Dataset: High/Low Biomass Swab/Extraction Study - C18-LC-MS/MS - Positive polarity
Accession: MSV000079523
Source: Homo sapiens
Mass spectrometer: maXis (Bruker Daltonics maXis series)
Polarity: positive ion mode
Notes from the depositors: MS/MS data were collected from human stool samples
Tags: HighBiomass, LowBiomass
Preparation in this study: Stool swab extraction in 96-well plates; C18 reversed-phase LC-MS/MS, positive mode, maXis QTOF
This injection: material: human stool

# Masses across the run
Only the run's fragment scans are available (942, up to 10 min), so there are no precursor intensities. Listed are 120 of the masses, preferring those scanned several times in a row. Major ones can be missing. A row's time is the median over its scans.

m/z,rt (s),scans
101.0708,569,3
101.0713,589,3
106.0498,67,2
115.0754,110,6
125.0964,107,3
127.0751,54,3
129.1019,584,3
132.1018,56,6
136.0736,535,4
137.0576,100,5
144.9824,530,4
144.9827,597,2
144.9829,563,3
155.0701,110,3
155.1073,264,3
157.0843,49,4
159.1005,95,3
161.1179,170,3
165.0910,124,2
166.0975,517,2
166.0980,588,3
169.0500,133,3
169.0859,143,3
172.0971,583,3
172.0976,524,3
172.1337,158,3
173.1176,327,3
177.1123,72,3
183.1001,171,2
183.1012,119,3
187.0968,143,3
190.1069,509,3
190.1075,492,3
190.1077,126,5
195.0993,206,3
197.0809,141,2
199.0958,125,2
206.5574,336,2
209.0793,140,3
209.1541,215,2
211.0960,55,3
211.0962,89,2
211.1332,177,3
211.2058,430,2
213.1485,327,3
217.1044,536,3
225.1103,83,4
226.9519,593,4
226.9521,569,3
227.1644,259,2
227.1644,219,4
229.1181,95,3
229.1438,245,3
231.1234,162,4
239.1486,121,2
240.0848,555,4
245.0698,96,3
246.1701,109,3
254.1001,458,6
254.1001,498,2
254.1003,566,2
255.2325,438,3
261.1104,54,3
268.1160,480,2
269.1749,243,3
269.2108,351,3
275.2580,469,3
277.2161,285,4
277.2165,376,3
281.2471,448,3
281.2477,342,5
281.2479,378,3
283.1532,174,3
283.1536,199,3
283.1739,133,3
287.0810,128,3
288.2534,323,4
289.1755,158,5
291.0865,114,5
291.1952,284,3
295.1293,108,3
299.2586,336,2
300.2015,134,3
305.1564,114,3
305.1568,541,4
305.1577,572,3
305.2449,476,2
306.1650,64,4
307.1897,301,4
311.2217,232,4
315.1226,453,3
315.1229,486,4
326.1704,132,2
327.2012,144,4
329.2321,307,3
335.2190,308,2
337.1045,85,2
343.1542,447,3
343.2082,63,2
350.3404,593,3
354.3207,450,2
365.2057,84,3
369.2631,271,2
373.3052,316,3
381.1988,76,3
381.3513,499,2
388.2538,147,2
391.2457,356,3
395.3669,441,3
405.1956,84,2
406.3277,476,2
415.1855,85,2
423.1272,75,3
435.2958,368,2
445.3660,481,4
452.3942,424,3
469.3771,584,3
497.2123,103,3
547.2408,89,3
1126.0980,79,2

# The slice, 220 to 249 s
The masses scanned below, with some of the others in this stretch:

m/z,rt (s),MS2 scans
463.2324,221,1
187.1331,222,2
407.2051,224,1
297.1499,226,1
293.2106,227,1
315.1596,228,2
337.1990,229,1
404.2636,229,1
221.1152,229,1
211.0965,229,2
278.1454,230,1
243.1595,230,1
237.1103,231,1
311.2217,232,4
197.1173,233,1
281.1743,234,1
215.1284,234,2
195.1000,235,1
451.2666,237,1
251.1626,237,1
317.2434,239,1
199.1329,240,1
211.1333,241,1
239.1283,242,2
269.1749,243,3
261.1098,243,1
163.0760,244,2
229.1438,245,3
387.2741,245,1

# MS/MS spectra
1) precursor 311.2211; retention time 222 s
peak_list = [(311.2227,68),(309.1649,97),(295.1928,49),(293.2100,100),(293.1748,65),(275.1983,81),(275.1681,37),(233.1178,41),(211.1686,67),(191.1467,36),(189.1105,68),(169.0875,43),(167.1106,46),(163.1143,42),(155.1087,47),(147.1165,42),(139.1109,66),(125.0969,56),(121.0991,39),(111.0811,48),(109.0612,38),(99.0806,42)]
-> Best ion formula, uncertain: C18H31O4+.
Peak formulas, by exact mass: 311.2227 C18H31O4+ precursor | 295.1928 C17H27O4+ | 293.2100 C18H29O3+ | 275.1983 C18H27O2+ | 211.1686 C13H23O2+ | 189.1105 C9H17O4+ | 169.0875 C9H13O3+ | 147.1165 C11H15+ | 139.1109 C9H15O+ | 125.0969 C8H13O+ | 111.0811 C7H11O+ | 99.0806 C6H11O+

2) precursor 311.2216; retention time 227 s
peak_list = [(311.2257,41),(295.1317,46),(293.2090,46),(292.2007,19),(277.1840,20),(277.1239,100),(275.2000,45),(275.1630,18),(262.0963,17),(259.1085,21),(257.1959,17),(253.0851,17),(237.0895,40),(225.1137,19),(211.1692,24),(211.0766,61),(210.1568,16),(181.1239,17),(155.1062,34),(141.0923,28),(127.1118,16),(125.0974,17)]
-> Best ion formula, uncertain: C18H31O4+. Some main peaks are unassigned, so the spectrum may be mixed.

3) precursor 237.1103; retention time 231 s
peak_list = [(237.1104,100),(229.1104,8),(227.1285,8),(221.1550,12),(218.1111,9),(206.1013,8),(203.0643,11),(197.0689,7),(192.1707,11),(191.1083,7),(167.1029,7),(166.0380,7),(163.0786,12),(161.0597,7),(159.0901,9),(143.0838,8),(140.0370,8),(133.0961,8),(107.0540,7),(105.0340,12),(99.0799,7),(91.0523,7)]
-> Composition C11H18NaO4+; not identified further. This ion alone may not settle the call.

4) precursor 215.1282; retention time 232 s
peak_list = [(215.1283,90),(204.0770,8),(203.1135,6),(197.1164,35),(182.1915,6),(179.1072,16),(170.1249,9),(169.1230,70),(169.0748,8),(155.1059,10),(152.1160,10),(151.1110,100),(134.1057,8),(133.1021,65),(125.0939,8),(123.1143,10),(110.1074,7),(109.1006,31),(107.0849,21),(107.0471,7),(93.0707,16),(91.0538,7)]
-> Composition C11H19O4+; not identified further. A better scan would help confirm this.
Peak formulas, by exact mass: 215.1283 C11H19O4+ precursor | 197.1164 C11H17O3+ | 179.1072 C11H15O2+ | 169.1230 C10H17O2+ | 155.1059 C9H15O2+ | 151.1110 C10H15O+ | 133.1021 C10H13+ | 109.1006 C8H13+ | 107.0849 C8H11+ | 93.0707 C7H9+ | 91.0538 C7H7+

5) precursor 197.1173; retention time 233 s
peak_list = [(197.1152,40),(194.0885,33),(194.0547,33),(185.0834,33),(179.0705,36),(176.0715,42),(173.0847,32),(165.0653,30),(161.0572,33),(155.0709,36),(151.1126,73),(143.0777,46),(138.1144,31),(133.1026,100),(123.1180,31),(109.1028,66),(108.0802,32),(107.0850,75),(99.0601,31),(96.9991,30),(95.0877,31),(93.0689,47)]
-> Composition C11H17O3+; not identified further. Some main peaks are unassigned, so the spectrum may be mixed.

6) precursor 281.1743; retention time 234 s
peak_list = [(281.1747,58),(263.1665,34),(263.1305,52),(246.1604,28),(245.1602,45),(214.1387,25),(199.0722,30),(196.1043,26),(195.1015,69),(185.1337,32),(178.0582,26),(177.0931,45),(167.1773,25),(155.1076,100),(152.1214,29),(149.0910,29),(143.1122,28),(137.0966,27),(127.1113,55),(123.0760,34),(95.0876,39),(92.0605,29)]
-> Best ion formula, uncertain: C16H25O4+. Some main peaks are unassigned, so the spectrum may be mixed.

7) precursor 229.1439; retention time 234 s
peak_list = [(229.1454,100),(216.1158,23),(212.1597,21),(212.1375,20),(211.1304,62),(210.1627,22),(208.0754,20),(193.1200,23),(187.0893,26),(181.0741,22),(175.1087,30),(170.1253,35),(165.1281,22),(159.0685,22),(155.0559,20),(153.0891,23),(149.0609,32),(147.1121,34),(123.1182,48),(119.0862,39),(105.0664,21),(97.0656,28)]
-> Best ion formula, uncertain: C12H21O4+. Some main peaks are unassigned, so the spectrum may be mixed.

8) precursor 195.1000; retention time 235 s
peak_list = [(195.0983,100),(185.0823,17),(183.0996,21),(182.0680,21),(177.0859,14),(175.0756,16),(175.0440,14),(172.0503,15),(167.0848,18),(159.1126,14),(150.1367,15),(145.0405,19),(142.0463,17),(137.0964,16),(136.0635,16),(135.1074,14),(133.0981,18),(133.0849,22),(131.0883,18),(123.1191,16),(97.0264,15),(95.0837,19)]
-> Composition C9H16NaO3+; not identified further. This ion alone may not settle the call. Some main peaks are unassigned, so the spectrum may be mixed.

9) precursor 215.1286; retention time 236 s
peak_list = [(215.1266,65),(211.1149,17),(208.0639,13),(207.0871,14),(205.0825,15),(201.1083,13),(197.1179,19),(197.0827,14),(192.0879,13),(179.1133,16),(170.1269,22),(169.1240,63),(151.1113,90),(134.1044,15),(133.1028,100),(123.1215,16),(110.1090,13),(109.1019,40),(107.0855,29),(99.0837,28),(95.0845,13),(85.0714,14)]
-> Composition C11H19O4+; not identified further.
Peak formulas, by exact mass: 215.1266 C11H19O4+ precursor | 197.1179 C11H17O3+ | 169.1240 C10H17O2+ | 151.1113 C10H15O+ | 133.1028 C10H13+ | 109.1019 C8H13+ | 107.0855 C8H11+ | 95.0845 C7H11+

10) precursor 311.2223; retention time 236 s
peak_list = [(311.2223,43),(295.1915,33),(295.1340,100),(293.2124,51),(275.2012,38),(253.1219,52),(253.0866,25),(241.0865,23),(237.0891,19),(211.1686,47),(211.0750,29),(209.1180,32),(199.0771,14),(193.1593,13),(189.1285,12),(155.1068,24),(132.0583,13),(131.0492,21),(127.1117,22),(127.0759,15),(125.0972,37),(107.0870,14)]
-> Best ion formula, uncertain: C18H31O4+.
Peak formulas, by exact mass: 311.2223 C18H31O4+ precursor | 295.1915 C17H27O4+ | 293.2124 C18H29O3+ | 275.2012 C18H27O2+ | 211.1686 C13H23O2+ | 209.1180 C12H17O3+ | 193.1593 C13H21O+ | 155.1068 C9H15O2+ | 131.0492 C9H7O+ | 127.1117 C8H15O+ | 127.0759 C7H11O2+ | 125.0972 C8H13O+ | 107.0870 C8H11+

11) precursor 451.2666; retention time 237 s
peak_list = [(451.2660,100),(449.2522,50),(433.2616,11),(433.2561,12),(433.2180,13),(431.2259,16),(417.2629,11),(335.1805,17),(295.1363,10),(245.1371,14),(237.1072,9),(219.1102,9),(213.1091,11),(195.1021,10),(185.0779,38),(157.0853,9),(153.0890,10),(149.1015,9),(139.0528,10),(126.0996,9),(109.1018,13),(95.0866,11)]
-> Mass differences fit H2O to 433.2561. By mass alone: 109.1018 C8H13+, 95.0866 C7H11+. No formula scored well. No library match.

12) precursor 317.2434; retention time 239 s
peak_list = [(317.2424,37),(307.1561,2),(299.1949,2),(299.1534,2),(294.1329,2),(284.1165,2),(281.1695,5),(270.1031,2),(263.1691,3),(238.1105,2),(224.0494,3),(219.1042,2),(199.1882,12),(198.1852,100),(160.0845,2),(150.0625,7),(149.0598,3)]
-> Formula candidates: C16H33N2O4+, score 0.27. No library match.

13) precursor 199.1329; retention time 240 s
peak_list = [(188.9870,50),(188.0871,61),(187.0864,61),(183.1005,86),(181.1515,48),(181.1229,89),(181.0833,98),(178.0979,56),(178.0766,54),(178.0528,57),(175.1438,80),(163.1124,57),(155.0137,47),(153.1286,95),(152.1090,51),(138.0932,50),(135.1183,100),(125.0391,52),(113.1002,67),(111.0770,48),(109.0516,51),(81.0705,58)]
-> Composition C11H19O3+; not identified further. Some main peaks are unassigned, so the spectrum may be mixed.

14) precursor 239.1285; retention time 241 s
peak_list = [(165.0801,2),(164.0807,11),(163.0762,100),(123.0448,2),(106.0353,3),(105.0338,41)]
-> C13H19O4+; most likely C13H18O4 as [M+H]+. No structure assigned. Likely class: Benzene and substituted derivatives.
Peak formulas, by exact mass: 163.0762 C10H11O2+ | 105.0338 C7H5O+

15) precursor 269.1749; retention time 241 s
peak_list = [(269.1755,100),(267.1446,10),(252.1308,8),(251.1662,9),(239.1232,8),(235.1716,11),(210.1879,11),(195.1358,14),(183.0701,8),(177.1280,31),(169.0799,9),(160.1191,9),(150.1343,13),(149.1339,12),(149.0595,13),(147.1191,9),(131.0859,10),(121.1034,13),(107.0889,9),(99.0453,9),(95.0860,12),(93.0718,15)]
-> Best ion formula, uncertain: C15H25O4+.

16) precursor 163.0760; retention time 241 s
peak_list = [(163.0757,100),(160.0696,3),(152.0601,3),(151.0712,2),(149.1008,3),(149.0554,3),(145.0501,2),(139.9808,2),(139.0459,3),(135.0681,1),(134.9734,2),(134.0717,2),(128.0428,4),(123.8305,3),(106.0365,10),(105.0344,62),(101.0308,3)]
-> C10H11O2+; most likely C10H10O2 as [M+H]+. No structure assigned.
Candidates for C10H10O2 [M+H]+, with the chance of each: Benzoylacetone, CC(=O)CC(=O)c1ccccc1 0.39 | 1-(7-methoxycyclohepta-1,3,4,6-tetraen-1-yl)ethanone, COC1=CC=C=CC=C1C(C)=O 0.13 | Allyl benzoate, C=CCOC(=O)c1ccccc1 0.09 | other 0.39
Peak formulas, by exact mass: 163.0757 C10H11O2+ precursor | 105.0344 C7H5O+

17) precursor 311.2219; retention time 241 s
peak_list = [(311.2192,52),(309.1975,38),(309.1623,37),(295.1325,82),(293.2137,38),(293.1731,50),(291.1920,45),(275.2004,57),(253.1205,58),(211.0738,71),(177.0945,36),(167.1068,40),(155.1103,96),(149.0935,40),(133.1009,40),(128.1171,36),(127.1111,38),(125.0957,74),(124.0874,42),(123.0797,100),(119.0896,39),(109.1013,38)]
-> Best ion formula, uncertain: C18H31O4+. Some main peaks are unassigned, so the spectrum may be mixed.

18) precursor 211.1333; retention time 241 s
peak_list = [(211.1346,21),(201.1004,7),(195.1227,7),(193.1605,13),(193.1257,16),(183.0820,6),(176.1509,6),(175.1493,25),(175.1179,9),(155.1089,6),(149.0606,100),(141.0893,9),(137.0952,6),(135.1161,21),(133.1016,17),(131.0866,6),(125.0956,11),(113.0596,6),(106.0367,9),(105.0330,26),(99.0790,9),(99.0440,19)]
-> Composition C12H19O3+; not identified further.
Peak formulas, by exact mass: 211.1346 C12H19O3+ precursor | 149.0606 C9H9O2+ | 137.0952 C9H13O+ | 135.1161 C10H15+ | 133.1016 C10H13+ | 131.0866 C10H11+ | 125.0956 C8H13O+ | 113.0596 C6H9O2+ | 105.0330 C7H5O+ | 99.0790 C6H11O+ | 99.0440 C5H7O2+

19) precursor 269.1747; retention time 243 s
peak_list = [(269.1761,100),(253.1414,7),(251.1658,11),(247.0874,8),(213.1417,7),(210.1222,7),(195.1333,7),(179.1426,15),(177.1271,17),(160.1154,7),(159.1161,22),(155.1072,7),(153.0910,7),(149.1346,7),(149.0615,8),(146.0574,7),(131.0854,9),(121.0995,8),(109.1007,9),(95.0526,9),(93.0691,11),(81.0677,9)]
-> C15H25O4+; most likely C15H24O4 as [M+H]+. No structure assigned.

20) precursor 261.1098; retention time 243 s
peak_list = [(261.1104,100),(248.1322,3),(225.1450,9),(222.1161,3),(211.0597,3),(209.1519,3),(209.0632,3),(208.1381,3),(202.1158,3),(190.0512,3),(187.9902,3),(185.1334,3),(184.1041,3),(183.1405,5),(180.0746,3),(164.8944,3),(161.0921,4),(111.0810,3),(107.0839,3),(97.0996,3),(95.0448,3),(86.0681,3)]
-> Best ion formula, uncertain: C13H18NaO4+. This ion alone may not settle the call.

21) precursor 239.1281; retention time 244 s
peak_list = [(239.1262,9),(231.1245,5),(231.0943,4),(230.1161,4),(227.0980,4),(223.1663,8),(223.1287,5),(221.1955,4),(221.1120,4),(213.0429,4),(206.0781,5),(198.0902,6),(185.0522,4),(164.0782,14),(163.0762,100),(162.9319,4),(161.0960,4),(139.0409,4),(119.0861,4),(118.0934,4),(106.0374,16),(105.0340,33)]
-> C13H19O4+; most likely C13H18O4 as [M+H]+. No structure assigned.
Candidates for C13H18O4 [M+H]+, with the chance of each: 1-(2-hydroxypropoxy)propan-2-yl benzoate, CC(O)COCC(C)OC(=O)c1ccccc1 0.13 | 1-(1-hydroxypropan-2-yloxy)propan-2-yl benzoate, CC(CO)OCC(C)OC(=O)c1ccccc1 0.06 | other 0.81
Peak formulas, by exact mass: 239.1262 C13H19O4+ precursor | 163.0762 C10H11O2+ | 161.0960 C11H13O+ | 105.0340 C7H5O+

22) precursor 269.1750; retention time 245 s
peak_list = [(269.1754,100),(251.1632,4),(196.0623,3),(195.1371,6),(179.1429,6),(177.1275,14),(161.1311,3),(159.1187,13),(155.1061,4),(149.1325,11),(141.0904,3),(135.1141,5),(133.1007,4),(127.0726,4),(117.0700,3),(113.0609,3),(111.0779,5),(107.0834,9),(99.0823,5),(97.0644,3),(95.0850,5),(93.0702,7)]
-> C15H25O4+; most likely C15H24O4 as [M+H]+. No structure assigned.

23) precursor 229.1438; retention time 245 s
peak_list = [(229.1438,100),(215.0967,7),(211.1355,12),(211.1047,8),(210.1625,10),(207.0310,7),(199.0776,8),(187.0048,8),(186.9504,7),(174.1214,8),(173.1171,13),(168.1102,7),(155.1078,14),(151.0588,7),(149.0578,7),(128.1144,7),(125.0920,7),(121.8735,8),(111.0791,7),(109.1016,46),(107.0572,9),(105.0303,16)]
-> Best ion formula, uncertain: C12H21O4+.

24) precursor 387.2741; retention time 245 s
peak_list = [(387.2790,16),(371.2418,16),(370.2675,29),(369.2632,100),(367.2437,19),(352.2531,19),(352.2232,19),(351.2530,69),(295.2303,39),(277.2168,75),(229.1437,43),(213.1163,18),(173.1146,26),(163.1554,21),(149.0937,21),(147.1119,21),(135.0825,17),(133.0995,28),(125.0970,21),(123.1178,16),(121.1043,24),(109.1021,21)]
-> Best ion formula, uncertain: C21H39O6+.
Peak formulas, by exact mass: 387.2790 C21H39O6+ precursor | 371.2418 C20H35O6+ | 369.2632 C21H37O5+ | 351.2530 C21H35O4+ | 277.2168 C18H29O2+ | 229.1437 C12H21O4+ | 125.0970 C8H13O+ | 123.1178 C9H15+ | 109.1021 C8H13+

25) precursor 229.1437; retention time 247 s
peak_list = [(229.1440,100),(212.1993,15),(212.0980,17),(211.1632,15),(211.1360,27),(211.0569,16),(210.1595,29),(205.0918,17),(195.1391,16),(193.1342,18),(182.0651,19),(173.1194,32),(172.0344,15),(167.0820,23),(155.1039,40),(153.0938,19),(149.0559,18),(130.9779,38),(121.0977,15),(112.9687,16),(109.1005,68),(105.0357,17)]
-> Best ion formula, uncertain: C12H21O4+. Some main peaks are unassigned, so the spectrum may be mixed.

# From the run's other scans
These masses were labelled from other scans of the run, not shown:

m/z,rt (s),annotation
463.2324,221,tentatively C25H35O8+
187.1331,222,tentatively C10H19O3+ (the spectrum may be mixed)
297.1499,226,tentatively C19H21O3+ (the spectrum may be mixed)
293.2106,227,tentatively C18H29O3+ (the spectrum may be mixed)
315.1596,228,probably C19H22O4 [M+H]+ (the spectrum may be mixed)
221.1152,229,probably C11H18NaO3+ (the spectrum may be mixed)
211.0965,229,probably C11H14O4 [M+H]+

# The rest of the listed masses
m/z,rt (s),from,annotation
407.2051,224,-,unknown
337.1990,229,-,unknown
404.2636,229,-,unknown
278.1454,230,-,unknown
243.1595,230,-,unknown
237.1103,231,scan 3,probably C11H18NaO4+
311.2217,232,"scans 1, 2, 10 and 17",tentatively C18H31O4+
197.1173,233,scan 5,probably C11H17O3+ (the spectrum may be mixed)
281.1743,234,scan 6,tentatively C16H25O4+ (the spectrum may be mixed)
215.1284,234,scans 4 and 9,probably C11H19O4+
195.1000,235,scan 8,probably C9H16NaO3+ (the spectrum may be mixed)
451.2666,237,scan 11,unknown
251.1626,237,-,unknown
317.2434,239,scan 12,unknown
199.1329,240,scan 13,probably C11H19O3+ (the spectrum may be mixed)
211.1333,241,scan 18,C12H19O3+
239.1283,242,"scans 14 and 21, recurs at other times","probably C13H18O4 [M+H]+ (perhaps background, or a peak's tail)"
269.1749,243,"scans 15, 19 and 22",probably C15H24O4 [M+H]+
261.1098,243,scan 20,tentatively C13H18NaO4+
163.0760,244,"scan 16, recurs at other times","probably C10H10O2 [M+H]+ (perhaps background, or a peak's tail)"
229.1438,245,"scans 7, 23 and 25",tentatively C12H21O4+ (the spectrum may be mixed)
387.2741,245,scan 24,tentatively C21H39O6+